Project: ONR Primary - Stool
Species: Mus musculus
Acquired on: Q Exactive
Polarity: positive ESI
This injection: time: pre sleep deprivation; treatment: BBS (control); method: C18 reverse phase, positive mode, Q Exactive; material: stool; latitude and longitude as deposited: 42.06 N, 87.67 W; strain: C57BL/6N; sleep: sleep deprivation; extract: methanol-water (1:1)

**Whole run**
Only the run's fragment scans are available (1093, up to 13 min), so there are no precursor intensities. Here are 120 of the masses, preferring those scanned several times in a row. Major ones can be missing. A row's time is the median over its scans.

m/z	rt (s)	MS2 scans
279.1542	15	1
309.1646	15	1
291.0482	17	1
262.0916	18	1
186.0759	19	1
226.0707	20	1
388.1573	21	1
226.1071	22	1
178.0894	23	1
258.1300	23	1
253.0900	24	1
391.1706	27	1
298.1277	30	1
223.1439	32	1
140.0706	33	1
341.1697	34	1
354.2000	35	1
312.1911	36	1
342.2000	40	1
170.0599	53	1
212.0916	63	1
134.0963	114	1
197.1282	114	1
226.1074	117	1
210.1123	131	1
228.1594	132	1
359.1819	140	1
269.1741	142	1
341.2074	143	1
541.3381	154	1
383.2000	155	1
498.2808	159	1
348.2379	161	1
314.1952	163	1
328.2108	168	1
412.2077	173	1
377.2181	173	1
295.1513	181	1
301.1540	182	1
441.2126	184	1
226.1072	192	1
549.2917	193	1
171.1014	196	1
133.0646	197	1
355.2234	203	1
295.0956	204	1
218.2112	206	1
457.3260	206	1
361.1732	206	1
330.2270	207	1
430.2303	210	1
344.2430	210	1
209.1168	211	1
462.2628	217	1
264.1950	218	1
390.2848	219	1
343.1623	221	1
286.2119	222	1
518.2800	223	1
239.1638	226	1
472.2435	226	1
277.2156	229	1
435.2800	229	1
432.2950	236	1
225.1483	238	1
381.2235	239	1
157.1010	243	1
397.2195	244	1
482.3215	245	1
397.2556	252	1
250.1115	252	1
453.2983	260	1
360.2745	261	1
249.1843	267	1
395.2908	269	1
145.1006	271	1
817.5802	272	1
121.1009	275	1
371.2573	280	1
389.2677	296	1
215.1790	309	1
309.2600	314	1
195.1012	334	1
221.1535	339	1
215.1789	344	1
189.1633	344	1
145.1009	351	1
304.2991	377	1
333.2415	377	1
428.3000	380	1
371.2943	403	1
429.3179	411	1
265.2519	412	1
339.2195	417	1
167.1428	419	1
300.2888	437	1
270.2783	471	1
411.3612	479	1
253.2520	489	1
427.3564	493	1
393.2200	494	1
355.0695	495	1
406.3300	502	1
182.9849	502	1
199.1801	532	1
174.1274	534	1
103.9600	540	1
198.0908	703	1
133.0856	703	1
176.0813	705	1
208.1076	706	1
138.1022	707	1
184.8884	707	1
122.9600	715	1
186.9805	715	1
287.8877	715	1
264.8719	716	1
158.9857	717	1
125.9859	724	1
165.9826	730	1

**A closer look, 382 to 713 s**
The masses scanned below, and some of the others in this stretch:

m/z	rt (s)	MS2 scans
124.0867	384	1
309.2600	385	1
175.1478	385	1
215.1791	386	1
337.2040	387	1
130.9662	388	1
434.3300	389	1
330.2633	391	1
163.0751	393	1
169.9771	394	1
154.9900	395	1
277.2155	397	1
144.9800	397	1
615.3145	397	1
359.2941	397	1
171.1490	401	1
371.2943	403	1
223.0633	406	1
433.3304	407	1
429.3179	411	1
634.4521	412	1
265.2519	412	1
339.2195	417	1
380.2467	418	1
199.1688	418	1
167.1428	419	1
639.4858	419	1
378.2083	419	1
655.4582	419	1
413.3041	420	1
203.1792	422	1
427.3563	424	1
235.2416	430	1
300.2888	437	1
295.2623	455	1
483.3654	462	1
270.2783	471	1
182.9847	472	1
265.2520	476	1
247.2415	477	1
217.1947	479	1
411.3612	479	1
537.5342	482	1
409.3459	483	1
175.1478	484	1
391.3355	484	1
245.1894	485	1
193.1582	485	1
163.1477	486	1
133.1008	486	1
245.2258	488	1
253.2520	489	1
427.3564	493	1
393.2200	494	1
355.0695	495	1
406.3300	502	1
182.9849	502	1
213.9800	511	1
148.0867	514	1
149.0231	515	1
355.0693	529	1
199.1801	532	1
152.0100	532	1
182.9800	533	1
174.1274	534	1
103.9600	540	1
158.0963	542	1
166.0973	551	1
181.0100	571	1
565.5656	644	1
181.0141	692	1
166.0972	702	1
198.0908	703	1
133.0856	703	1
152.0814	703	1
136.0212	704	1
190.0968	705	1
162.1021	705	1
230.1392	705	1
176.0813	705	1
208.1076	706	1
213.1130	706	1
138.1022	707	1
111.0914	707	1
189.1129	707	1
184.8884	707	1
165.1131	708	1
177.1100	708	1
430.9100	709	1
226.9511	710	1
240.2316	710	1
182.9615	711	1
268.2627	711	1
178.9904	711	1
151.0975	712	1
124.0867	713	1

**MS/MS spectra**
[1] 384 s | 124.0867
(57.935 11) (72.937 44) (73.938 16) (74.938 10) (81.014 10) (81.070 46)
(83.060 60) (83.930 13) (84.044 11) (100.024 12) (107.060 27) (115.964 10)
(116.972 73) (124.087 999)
Composition C6H10N3+; not identified further.

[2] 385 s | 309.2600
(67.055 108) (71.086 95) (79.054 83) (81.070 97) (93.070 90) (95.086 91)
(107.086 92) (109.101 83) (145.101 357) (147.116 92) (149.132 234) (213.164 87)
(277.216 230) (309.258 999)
Ion formula probably C23H33+. (p = 0.72).
Peak formulas, by exact mass:
- 309.258 C23H33+ precursor
- 213.164 C16H21+ (C7H12 lost)
- 149.132 C11H17+
- 147.116 C11H15+
- 145.101 C11H13+
- 109.101 C8H13+
- 107.086 C8H11+
- 95.086 C7H11+
- 93.070 C7H9+
- 81.070 C6H9+
- 79.054 C6H7+
- 71.086 C5H11+
- 67.055 C5H7+

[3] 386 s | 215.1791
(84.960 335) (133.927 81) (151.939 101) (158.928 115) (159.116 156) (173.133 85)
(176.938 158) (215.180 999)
Composition C16H23+; not identified further. A better scan would help confirm this.

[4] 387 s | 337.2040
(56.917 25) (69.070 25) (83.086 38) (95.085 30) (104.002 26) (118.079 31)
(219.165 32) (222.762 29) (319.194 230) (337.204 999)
Mass differences fit H2O to 319.194. By mass alone: 95.085 C7H11+, 83.086 C6H11+, 69.070 C5H9+.

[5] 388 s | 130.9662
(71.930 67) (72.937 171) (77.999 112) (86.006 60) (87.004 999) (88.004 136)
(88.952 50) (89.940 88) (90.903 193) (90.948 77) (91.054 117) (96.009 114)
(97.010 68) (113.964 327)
Likely inorganic or metal-containing ion. (p = 0.80)

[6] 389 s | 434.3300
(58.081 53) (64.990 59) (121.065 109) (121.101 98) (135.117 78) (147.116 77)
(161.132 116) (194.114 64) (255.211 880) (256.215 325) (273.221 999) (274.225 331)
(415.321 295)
By mass alone: 161.132 C12H17+, 147.116 C11H15+, 135.117 C10H15+, 121.101 C9H13+, 121.065 C8H9O+.

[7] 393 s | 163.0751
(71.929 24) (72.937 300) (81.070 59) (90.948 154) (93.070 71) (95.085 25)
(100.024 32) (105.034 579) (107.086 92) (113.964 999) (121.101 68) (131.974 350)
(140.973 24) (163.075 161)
Composition C10H11O2+; not identified further. Some main peaks are unassigned, so the spectrum may be mixed.

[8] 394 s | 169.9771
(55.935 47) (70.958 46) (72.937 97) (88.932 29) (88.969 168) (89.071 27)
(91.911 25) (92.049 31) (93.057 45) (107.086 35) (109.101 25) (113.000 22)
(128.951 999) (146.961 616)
Likely inorganic or metal-containing ion. (p = 0.80)

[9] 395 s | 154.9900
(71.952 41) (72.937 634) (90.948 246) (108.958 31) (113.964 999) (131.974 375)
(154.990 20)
Likely inorganic or metal-containing ion. (p = 0.80)

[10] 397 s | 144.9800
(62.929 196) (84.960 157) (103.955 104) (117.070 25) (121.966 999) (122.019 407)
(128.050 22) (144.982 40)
Likely inorganic or metal-containing ion. (p = 0.80)

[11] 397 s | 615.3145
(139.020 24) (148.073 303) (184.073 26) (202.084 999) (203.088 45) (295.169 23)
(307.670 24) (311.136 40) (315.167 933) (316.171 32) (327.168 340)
C33H44N4NaO6+; most likely C33H44N4O6 as [M+Na]+. No structure assigned. (p = 0.97). Likely class: Tetrapyrroles and derivatives.
Peak formulas, by exact mass:
- 327.168 C17H24N2NaO3+
- 202.084 C10H13NNaO2+
- 148.073 C7H11NNaO+
Candidates for C33H44N4O6 [M+Na]+, with the chance of each:
- C=CC1=C(C)C(Cc2[nH]c(CC3=C(CCC(=O)O)C(C)C(=CC4NC(=O)C(C)C4CC)N3)c(CCC(=O)O)c2C)NC1=O: 0.14
- none of these: 0.86

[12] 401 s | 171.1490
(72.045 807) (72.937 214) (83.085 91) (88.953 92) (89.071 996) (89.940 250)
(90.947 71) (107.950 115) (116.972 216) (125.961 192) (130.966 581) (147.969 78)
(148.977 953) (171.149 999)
Tentatively 3-Cyclohexyl-1,1-dimethylurea, CN(C)C(=O)NC1CCCCC1 (C9H18N2O, [M+H]+).

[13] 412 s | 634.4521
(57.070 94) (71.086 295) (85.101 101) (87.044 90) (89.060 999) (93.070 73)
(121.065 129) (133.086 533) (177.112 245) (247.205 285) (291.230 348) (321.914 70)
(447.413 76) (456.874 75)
Tentatively Nonoxynol-9, CCCCCCCCCc1ccc(OCCOCCOCCOCCOCCOCCOCCOCCOCCO)cc1 (C33H60O10, [M+NH4]+). (p = 0.52).
Peak formulas, by exact mass:
- 247.205 C17H27O+
- 177.112 C8H17O4+
- 133.086 C6H13O3+
- 121.065 C8H9O+
- 93.070 C7H9+
- 89.060 C4H9O2+
- 87.044 C4H7O2+
- 85.101 C6H13+
- 71.086 C5H11+
- 57.070 C4H9+
Candidates for C33H60O10 [M+NH4]+, with the chance of each:
- Nonoxynol-9, CCCCCCCCCc1ccc(OCCOCCOCCOCCOCCOCCOCCOCCOCCO)cc1: 0.52
- CCCCCCC(C)(C)c1ccc(OCCOCCOCCOCCOCCOCCOCCOCCOCCO)cc1: 0.08
- CCC(C)CC(C)(CC)c1ccc(OCCOCCOCCOCCOCCOCCOCCOCCOCCO)cc1: 0.06
- CCC(C)CCC(CC)c1ccc(OCCOCCOCCOCCOCCOCCOCCOCCOCCO)cc1: 0.06
- none of these: 0.28

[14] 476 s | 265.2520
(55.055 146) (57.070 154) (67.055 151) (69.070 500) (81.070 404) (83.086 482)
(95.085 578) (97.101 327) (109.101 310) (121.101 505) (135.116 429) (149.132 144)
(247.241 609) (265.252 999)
Lipid FA 18:1 (C18H34O2, [M+H-H2O]+), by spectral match. The chain is known only by its carbons and double bonds. Compound class: fatty acid.
Peak formulas, by exact mass:
- 265.252 C18H33O+ precursor
- 247.241 C18H31+ (H2O lost)
- 149.132 C11H17+
- 135.116 C10H15+
- 121.101 C9H13+
- 109.101 C8H13+
- 97.101 C7H13+
- 95.085 C7H11+
- 83.086 C6H11+
- 81.070 C6H9+
- 69.070 C5H9+
- 67.055 C5H7+
- 57.070 C4H9+
- 55.055 C4H7+

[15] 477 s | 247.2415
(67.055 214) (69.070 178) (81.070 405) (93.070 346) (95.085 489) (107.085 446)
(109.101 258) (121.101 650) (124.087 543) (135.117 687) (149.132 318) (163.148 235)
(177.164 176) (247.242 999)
Comes out with scan 14, and together they fit one molecule, C18H34O2, as [M+H-H2O]+ there and [M+H-2H2O]+ here. The ion is then C18H31+.
Peak formulas, by exact mass:
- 247.242 C18H31+ precursor
- 177.164 C13H21+ (C5H10 lost)
- 163.148 C12H19+ (C6H12 lost)
- 149.132 C11H17+ (C7H14 lost)
- 135.117 C10H15+
- 121.101 C9H13+
- 109.101 C8H13+
- 107.085 C8H11+
- 95.085 C7H11+
- 93.070 C7H9+
- 81.070 C6H9+
- 69.070 C5H9+
- 67.055 C5H7+

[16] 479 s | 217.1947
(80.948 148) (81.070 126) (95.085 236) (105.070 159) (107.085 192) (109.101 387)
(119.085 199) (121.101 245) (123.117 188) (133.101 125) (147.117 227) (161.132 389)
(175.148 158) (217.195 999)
Composition C16H25+; not identified further. (p = 1.00).
Peak formulas, by exact mass:
- 217.195 C16H25+ precursor
- 175.148 C13H19+ (C3H6 lost)
- 161.132 C12H17+ (C4H8 lost)
- 147.117 C11H15+ (C5H10 lost)
- 133.101 C10H13+ (C6H12 lost)
- 123.117 C9H15+ (C7H10 lost)
- 121.101 C9H13+ (C7H12 lost)
- 119.085 C9H11+ (C7H14 lost)
- 109.101 C8H13+
- 107.085 C8H11+
- 105.070 C8H9+
- 95.085 C7H11+
- 81.070 C6H9+

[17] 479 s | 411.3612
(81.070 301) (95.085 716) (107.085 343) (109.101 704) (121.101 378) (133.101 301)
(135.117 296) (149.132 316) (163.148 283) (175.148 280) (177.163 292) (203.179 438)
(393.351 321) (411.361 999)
Composition C29H47O+; not identified further. (p = 1.00). Likely class: Prenol lipids.
Peak formulas, by exact mass:
- 411.361 C29H47O+ precursor
- 393.351 C29H45+ (H2O lost)
- 203.179 C15H23+
- 177.163 C13H21+
- 175.148 C13H19+
- 163.148 C12H19+
- 149.132 C11H17+
- 135.117 C10H15+
- 133.101 C10H13+
- 121.101 C9H13+
- 109.101 C8H13+
- 107.085 C8H11+
- 95.085 C7H11+
- 81.070 C6H9+

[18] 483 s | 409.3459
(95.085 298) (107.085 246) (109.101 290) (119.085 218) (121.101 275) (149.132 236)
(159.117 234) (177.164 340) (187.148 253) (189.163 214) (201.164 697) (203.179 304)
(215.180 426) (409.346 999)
Composition C29H45O+; not identified further. (p = 1.00).
Peak formulas, by exact mass:
- 409.346 C29H45O+ precursor
- 215.180 C16H23+
- 203.179 C15H23+
- 201.164 C15H21+
- 189.163 C14H21+
- 187.148 C14H19+
- 177.164 C13H21+
- 159.117 C12H15+
- 149.132 C11H17+
- 121.101 C9H13+
- 119.085 C9H11+
- 109.101 C8H13+
- 107.085 C8H11+
- 95.085 C7H11+

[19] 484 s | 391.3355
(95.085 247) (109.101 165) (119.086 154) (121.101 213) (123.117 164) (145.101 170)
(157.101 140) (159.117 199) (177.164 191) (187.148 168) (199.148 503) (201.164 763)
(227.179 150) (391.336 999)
Composition C29H43+; not identified further. Another ion of the same compound would help confirm this. (p = 0.93).
Peak formulas, by exact mass:
- 391.336 C29H43+ precursor
- 227.179 C17H23+
- 201.164 C15H21+
- 199.148 C15H19+
- 187.148 C14H19+
- 177.164 C13H21+
- 159.117 C12H15+
- 157.101 C12H13+
- 145.101 C11H13+
- 123.117 C9H15+
- 121.101 C9H13+
- 119.086 C9H11+
- 109.101 C8H13+
- 95.085 C7H11+

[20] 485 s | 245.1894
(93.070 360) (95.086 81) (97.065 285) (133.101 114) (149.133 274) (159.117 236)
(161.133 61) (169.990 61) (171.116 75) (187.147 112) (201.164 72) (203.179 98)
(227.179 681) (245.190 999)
Composition C17H25O+; not identified further. (p = 1.00).
Peak formulas, by exact mass:
- 245.190 C17H25O+ precursor
- 227.179 C17H23+ (H2O lost)
- 203.179 C15H23+ (C2H2O lost)
- 201.164 C15H21+ (C2H4O lost)
- 187.147 C14H19+ (C3H6O lost)
- 171.116 C13H15+ (C4H10O lost)
- 161.133 C12H17+ (C5H8O lost)
- 159.117 C12H15+ (C5H10O lost)
- 149.133 C11H17+ (C6H8O lost)
- 133.101 C10H13+
- 97.065 C6H9O+
- 95.086 C7H11+
- 93.070 C7H9+

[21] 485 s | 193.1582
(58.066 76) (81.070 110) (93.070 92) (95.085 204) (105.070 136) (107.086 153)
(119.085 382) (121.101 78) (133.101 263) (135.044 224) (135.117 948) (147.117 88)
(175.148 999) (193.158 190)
C13H21O+; most likely C13H20O as [M+H]+. No structure assigned. (p = 0.77).
Peak formulas, by exact mass:
- 193.158 C13H21O+ precursor
- 175.148 C13H19+ (H2O lost)
- 147.117 C11H15+ (C2H6O lost)
- 135.117 C10H15+ (C3H6O lost)
- 133.101 C10H13+ (C3H8O lost)
- 121.101 C9H13+ (C4H8O lost)
- 119.085 C9H11+ (C4H10O lost)
- 107.086 C8H11+ (C5H10O lost)
- 105.070 C8H9+ (C5H12O lost)
- 95.085 C7H11+ (C6H10O lost)
- 93.070 C7H9+
- 81.070 C6H9+
Candidates for C13H20O [M+H]+, with the chance of each:
- Ionone, CC(=O)C=CC1C(C)=CCCC1(C)C: 0.09
- 1-(3-methyl-6-prop-1-en-2-ylcyclohex-2-en-1-yl)propan-2-one, C=C(C)C1CCC(C)=CC1CC(C)=O: 0.05
- pseudoionone, CC(=O)C=CC=C(C)CCC=C(C)C: 0.04
- none of these: 0.82

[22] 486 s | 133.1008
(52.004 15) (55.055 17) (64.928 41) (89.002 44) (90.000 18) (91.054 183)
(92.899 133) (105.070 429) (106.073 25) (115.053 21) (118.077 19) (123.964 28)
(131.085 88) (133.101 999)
Composition C10H13+; not identified further. (p = 1.00).
Peak formulas, by exact mass:
- 133.101 C10H13+ precursor
- 105.070 C8H9+ (C2H4 lost)
- 91.054 C7H7+ (C3H6 lost)

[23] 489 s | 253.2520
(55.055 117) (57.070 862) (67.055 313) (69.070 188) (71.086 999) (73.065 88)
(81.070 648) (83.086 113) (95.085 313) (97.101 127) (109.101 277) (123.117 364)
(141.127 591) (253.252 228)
Composition C17H33O+; not identified further. (p = 1.00). Likely class: Fatty Acyls.
Peak formulas, by exact mass:
- 253.252 C17H33O+ precursor
- 141.127 C9H17O+
- 123.117 C9H15+
- 109.101 C8H13+
- 97.101 C7H13+
- 95.085 C7H11+
- 83.086 C6H11+
- 81.070 C6H9+
- 73.065 C4H9O+
- 71.086 C5H11+
- 69.070 C5H9+
- 67.055 C5H7+
- 57.070 C4H9+
- 55.055 C4H7+

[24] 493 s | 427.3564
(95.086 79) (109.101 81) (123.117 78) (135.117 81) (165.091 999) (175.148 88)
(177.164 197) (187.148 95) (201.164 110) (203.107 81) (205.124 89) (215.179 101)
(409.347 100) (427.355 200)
Composition C29H47O2+; not identified further. (p = 0.96).
Peak formulas, by exact mass:
- 427.355 C29H47O2+ precursor
- 409.347 C29H45O+ (H2O lost)
- 215.179 C16H23+
- 203.107 C13H15O2+
- 201.164 C15H21+
- 187.148 C14H19+
- 177.164 C13H21+
- 175.148 C13H19+
- 165.091 C10H13O2+
- 135.117 C10H15+
- 123.117 C9H15+
- 109.101 C8H13+
- 95.086 C7H11+

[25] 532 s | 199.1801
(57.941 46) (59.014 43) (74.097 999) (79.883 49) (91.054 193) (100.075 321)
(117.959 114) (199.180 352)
C11H23N2O+; most likely C11H22N2O as [M+H]+. No structure assigned. (p = 0.92). Likely class: Organic carbonic acids and derivatives.
Peak formulas, by exact mass:
- 199.180 C11H23N2O+ precursor
- 100.075 C5H10NO+ (C6H13N lost)
- 91.054 C7H7+
- 74.097 C4H12N+
Candidates for C11H22N2O [M+H]+, with the chance of each:
- 3-cyclohexyl-1,1-diethylurea, CCN(CC)C(=O)NC1CCCCC1: 0.20
- none of these: 0.80

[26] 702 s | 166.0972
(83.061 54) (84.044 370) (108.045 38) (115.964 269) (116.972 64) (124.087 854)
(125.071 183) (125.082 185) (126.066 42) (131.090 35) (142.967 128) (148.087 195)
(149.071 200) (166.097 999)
Composition C8H12N3O+; not identified further. (p = 1.00).
Peak formulas, by exact mass:
- 166.097 C8H12N3O+ precursor
- 149.071 C8H9N2O+ (NH3 lost)
- 148.087 C8H10N3+ (H2O lost)
- 126.066 C5H8N3O+ (C3H4 lost)
- 125.071 C6H9N2O+ (C2H3N lost)
- 124.087 C6H10N3+ (C2H2O lost)
- 108.045 C6H6NO+ (C2H6N2 lost)
- 84.044 C4H6NO+ (C4H6N2 lost)
- 83.061 C4H7N2+ (C4H5NO lost)

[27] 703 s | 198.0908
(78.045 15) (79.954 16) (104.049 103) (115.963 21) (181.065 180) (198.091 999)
C13H12NO+; most likely C13H11NO as [M+H]+. No structure assigned. (p = 0.84).
Peak formulas, by exact mass:
- 198.091 C13H12NO+ precursor
- 181.065 C13H9O+ (NH3 lost)
- 104.049 C7H6N+ (C6H6O lost)

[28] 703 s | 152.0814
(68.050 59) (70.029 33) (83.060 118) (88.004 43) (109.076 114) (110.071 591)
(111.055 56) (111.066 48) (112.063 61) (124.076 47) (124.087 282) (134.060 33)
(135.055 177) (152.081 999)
Composition C7H10N3O+; not identified further. (p = 1.00).
Peak formulas, by exact mass:
- 152.081 C7H10N3O+ precursor
- 135.055 C7H7N2O+ (NH3 lost)
- 124.087 C6H10N3+ (CO lost)
- 111.055 C5H7N2O+ (C2H3N lost)
- 110.071 C5H8N3+ (C2H2O lost)
- 109.076 C6H9N2+ (HNCO lost)
- 83.060 C4H7N2+ (C3H3NO lost)
- 70.029 C3H4NO+ (C4H6N2 lost)
- 68.050 C4H6N+ (C3H4N2O lost)

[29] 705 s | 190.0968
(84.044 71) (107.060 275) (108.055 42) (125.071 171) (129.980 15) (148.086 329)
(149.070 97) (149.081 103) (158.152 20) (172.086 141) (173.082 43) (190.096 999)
Composition C10H12N3O+; not identified further. (p = 1.00).
Peak formulas, by exact mass:
- 190.096 C10H12N3O+ precursor
- 172.086 C10H10N3+ (H2O lost)
- 149.070 C8H9N2O+ (C2H3N lost)
- 148.086 C8H10N3+ (C2H2O lost)
- 125.071 C6H9N2O+ (C4H3N lost)
- 108.055 C5H6N3+ (C5H6O lost)
- 107.060 C6H7N2+ (C4H5NO lost)
- 84.044 C4H6NO+

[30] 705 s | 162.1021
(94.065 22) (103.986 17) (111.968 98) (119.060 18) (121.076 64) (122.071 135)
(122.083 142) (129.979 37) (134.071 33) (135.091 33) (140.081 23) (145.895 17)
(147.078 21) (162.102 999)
Composition C9H12N3+; not identified further. (p = 1.00).
Peak formulas, by exact mass:
- 162.102 C9H12N3+ precursor
- 147.078 C8H9N3+•
- 135.091 C8H11N2+ (HCN lost)
- 134.071 C7H8N3+ (C2H4 lost)
- 122.083 C7H10N2+•
- 122.071 C6H8N3+ (C3H4 lost)
- 121.076 C7H9N2+ (C2H3N lost)
- 119.060 C7H7N2+ (C2H5N lost)
- 94.065 C6H8N+ (C3H4N2 lost)

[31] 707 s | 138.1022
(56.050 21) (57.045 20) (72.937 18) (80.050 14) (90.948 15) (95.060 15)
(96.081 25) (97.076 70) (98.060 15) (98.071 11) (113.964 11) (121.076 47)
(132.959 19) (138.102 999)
Composition C7H12N3+; not identified further. (p = 1.00).
Peak formulas, by exact mass:
- 138.102 C7H12N3+ precursor
- 121.076 C7H9N2+ (NH3 lost)
- 98.071 C4H8N3+ (C3H4 lost)
- 97.076 C5H9N2+ (C2H3N lost)
- 96.081 C6H10N+ (CH2N2 lost)
- 95.060 C5H7N2+ (C2H5N lost)
- 80.050 C5H6N+ (C2H6N2 lost)
- 57.045 C2H5N2+ (C5H7N lost)
- 56.050 C3H6N+ (C4H6N2 lost)

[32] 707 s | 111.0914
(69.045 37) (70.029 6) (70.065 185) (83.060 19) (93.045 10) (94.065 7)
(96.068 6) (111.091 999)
Composition C6H11N2+; not identified further. (p = 1.00).
Peak formulas, by exact mass:
- 111.091 C6H11N2+ precursor
- 83.060 C4H7N2+ (C2H4 lost)
- 70.065 C4H8N+ (C2H3N lost)
- 69.045 C3H5N2+ (C3H6 lost)

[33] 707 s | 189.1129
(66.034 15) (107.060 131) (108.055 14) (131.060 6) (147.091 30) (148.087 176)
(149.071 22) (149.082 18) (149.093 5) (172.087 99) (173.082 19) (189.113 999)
Composition C10H13N4+; not identified further. (p = 1.00).
Peak formulas, by exact mass:
- 189.113 C10H13N4+ precursor
- 173.082 C9H9N4+ (CH4 lost)
- 172.087 C10H10N3+ (NH3 lost)
- 149.082 C7H9N4+ (C3H4 lost)
- 148.087 C8H10N3+ (C2H3N lost)
- 147.091 C9H11N2+ (CH2N2 lost)
- 108.055 C5H6N3+ (C5H7N lost)
- 107.060 C6H7N2+ (C4H6N2 lost)
- 66.034 C4H4N+

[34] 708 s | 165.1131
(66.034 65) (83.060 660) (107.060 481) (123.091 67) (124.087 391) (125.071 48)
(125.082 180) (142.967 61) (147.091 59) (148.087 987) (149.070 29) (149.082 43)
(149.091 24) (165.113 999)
Composition C8H13N4+; not identified further. (p = 1.00).
Peak formulas, by exact mass:
- 165.113 C8H13N4+ precursor
- 149.082 C7H9N4+ (CH4 lost)
- 148.087 C8H10N3+ (NH3 lost)
- 125.082 C5H9N4+ (C3H4 lost)
- 124.087 C6H10N3+ (C2H3N lost)
- 123.091 C7H11N2+ (CH2N2 lost)
- 107.060 C6H7N2+ (C2H6N2 lost)
- 83.060 C4H7N2+ (C4H6N2 lost)
- 66.034 C4H4N+ (C4H9N3 lost)

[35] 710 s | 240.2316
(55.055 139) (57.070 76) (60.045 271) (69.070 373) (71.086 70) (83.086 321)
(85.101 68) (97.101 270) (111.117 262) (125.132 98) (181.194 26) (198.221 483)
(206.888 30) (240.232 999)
Level 3: related to the [M+H-H2O]+ ion of N-(10-hydroxy-10-methylundecyl)acetamide, CC(=O)NCCCCCCCCCC(C)(C)O, with +CH2 (+14.0157 Da). 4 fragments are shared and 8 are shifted. That gives C15H30NO+. Suggests one more CH2 (methylated form or homolog). The formula is firmer than the structure.
Peak formulas, by exact mass:
- 240.232 C15H30NO+ precursor
- 198.221 C13H28N+ (C2H2O lost)
- 125.132 C9H17+
- 111.117 C8H15+
- 97.101 C7H13+
- 85.101 C6H13+
- 83.086 C6H11+
- 71.086 C5H11+
- 69.070 C5H9+
- 60.045 C2H6NO+
- 57.070 C4H9+
- 55.055 C4H7+

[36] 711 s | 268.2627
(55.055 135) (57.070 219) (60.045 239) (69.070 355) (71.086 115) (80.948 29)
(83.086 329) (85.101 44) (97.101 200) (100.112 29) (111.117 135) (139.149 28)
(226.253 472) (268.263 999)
Composition C17H34NO+; not identified further. (p = 1.00).
Peak formulas, by exact mass:
- 268.263 C17H34NO+ precursor
- 226.253 C15H32N+ (C2H2O lost)
- 139.149 C10H19+
- 111.117 C8H15+
- 100.112 C6H14N+
- 97.101 C7H13+
- 85.101 C6H13+
- 83.086 C6H11+
- 71.086 C5H11+
- 69.070 C5H9+
- 60.045 C2H6NO+
- 57.070 C4H9+
- 55.055 C4H7+

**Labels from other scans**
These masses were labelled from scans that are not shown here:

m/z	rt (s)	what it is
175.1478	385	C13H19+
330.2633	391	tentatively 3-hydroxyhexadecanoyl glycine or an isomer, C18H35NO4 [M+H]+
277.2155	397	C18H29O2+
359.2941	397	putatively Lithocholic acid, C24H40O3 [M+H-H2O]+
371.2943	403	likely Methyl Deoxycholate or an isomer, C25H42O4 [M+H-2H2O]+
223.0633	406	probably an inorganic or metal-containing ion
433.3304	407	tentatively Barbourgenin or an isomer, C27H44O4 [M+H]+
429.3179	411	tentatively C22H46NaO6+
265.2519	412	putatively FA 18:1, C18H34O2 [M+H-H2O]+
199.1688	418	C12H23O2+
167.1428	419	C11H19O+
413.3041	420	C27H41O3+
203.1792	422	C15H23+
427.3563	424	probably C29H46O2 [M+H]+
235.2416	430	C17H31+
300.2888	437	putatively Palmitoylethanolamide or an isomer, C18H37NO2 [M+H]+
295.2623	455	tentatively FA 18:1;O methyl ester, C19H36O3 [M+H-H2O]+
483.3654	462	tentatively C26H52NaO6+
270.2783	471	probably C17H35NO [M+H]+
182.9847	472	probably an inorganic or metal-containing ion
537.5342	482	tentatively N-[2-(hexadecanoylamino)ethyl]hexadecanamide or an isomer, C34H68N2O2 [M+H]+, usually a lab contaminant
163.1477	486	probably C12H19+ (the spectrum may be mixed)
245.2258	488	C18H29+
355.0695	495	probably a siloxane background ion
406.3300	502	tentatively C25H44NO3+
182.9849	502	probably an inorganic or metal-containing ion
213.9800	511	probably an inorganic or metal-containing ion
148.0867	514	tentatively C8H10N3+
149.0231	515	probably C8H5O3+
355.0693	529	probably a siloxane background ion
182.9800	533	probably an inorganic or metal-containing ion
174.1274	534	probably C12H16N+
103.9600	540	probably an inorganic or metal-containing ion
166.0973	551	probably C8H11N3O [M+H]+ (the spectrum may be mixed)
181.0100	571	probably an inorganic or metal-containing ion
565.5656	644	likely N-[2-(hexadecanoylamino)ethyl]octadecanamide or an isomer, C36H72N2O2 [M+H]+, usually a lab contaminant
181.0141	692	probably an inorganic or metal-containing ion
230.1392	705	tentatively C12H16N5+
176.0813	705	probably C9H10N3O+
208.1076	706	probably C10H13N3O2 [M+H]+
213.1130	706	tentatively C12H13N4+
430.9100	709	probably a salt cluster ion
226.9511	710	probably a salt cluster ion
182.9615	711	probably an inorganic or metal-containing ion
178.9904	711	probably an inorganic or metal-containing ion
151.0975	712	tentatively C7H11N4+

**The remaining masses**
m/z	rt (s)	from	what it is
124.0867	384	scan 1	probably C6H10N3+
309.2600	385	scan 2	tentatively C23H33+
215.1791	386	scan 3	probably C16H23+
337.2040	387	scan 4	unknown
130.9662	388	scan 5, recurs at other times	probably an inorganic or metal-containing ion (perhaps background, or a peak's tail)
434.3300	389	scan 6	unknown
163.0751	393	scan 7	probably C10H11O2+ (the spectrum may be mixed)
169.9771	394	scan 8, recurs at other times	probably an inorganic or metal-containing ion (perhaps background, or a peak's tail)
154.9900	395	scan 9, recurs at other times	probably an inorganic or metal-containing ion (perhaps background, or a peak's tail)
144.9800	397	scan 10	probably an inorganic or metal-containing ion
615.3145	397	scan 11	probably C33H44N4O6 [M+Na]+
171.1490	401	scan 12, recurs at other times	tentatively 3-Cyclohexyl-1,1-dimethylurea, C9H18N2O [M+H]+ (perhaps background, or a peak's tail)
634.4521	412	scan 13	tentatively Nonoxynol-9, C33H60O10 [M+NH4]+, usually a lab contaminant
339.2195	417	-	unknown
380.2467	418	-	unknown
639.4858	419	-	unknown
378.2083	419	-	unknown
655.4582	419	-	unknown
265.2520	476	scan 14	putatively FA 18:1, C18H34O2 [M+H-H2O]+
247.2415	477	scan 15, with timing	probably [M+H-2H2O]+ of the molecule that gives 265.2520 (putatively FA 18:1)
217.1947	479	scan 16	C16H25+
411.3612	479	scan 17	C29H47O+
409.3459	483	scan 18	C29H45O+
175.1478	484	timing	probably [M+H-H2O]+ of the molecule that gives 193.1582 (C13H20O)
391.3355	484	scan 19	probably C29H43+
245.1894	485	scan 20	C17H25O+
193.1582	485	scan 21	probably C13H20O [M+H]+
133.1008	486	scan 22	C10H13+
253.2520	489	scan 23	C17H33O+
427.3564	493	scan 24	C29H47O2+
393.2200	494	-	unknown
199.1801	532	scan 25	probably C11H22N2O [M+H]+
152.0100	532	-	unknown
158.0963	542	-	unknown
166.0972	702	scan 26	C8H12N3O+
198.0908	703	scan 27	probably C13H11NO [M+H]+
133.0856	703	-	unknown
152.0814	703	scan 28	C7H10N3O+
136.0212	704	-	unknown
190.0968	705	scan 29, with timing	probably [M+H-H2O]+ of the molecule that gives 208.1076 (C10H13N3O2)
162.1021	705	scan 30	C9H12N3+
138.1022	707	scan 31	C7H12N3+
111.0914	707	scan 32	C6H11N2+
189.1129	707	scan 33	C10H13N4+
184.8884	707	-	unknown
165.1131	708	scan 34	C8H13N4+
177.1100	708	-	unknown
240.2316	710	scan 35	C15H30NO+
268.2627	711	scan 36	C17H34NO+
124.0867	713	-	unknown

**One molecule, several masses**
- At 476 s, 2 masses probably come from one molecule, putatively FA 18:1 (C18H34O2): 265.2520 [M+H-H2O]+ and 247.2415 [M+H-2H2O]+.
- At 485 s, 2 masses probably come from one molecule, C13H20O: 193.1582 [M+H]+ and 175.1478 [M+H-H2O]+.
- At 706 s, 2 masses probably come from one molecule, C10H13N3O2: 208.1076 [M+H]+ and 190.0968 [M+H-H2O]+.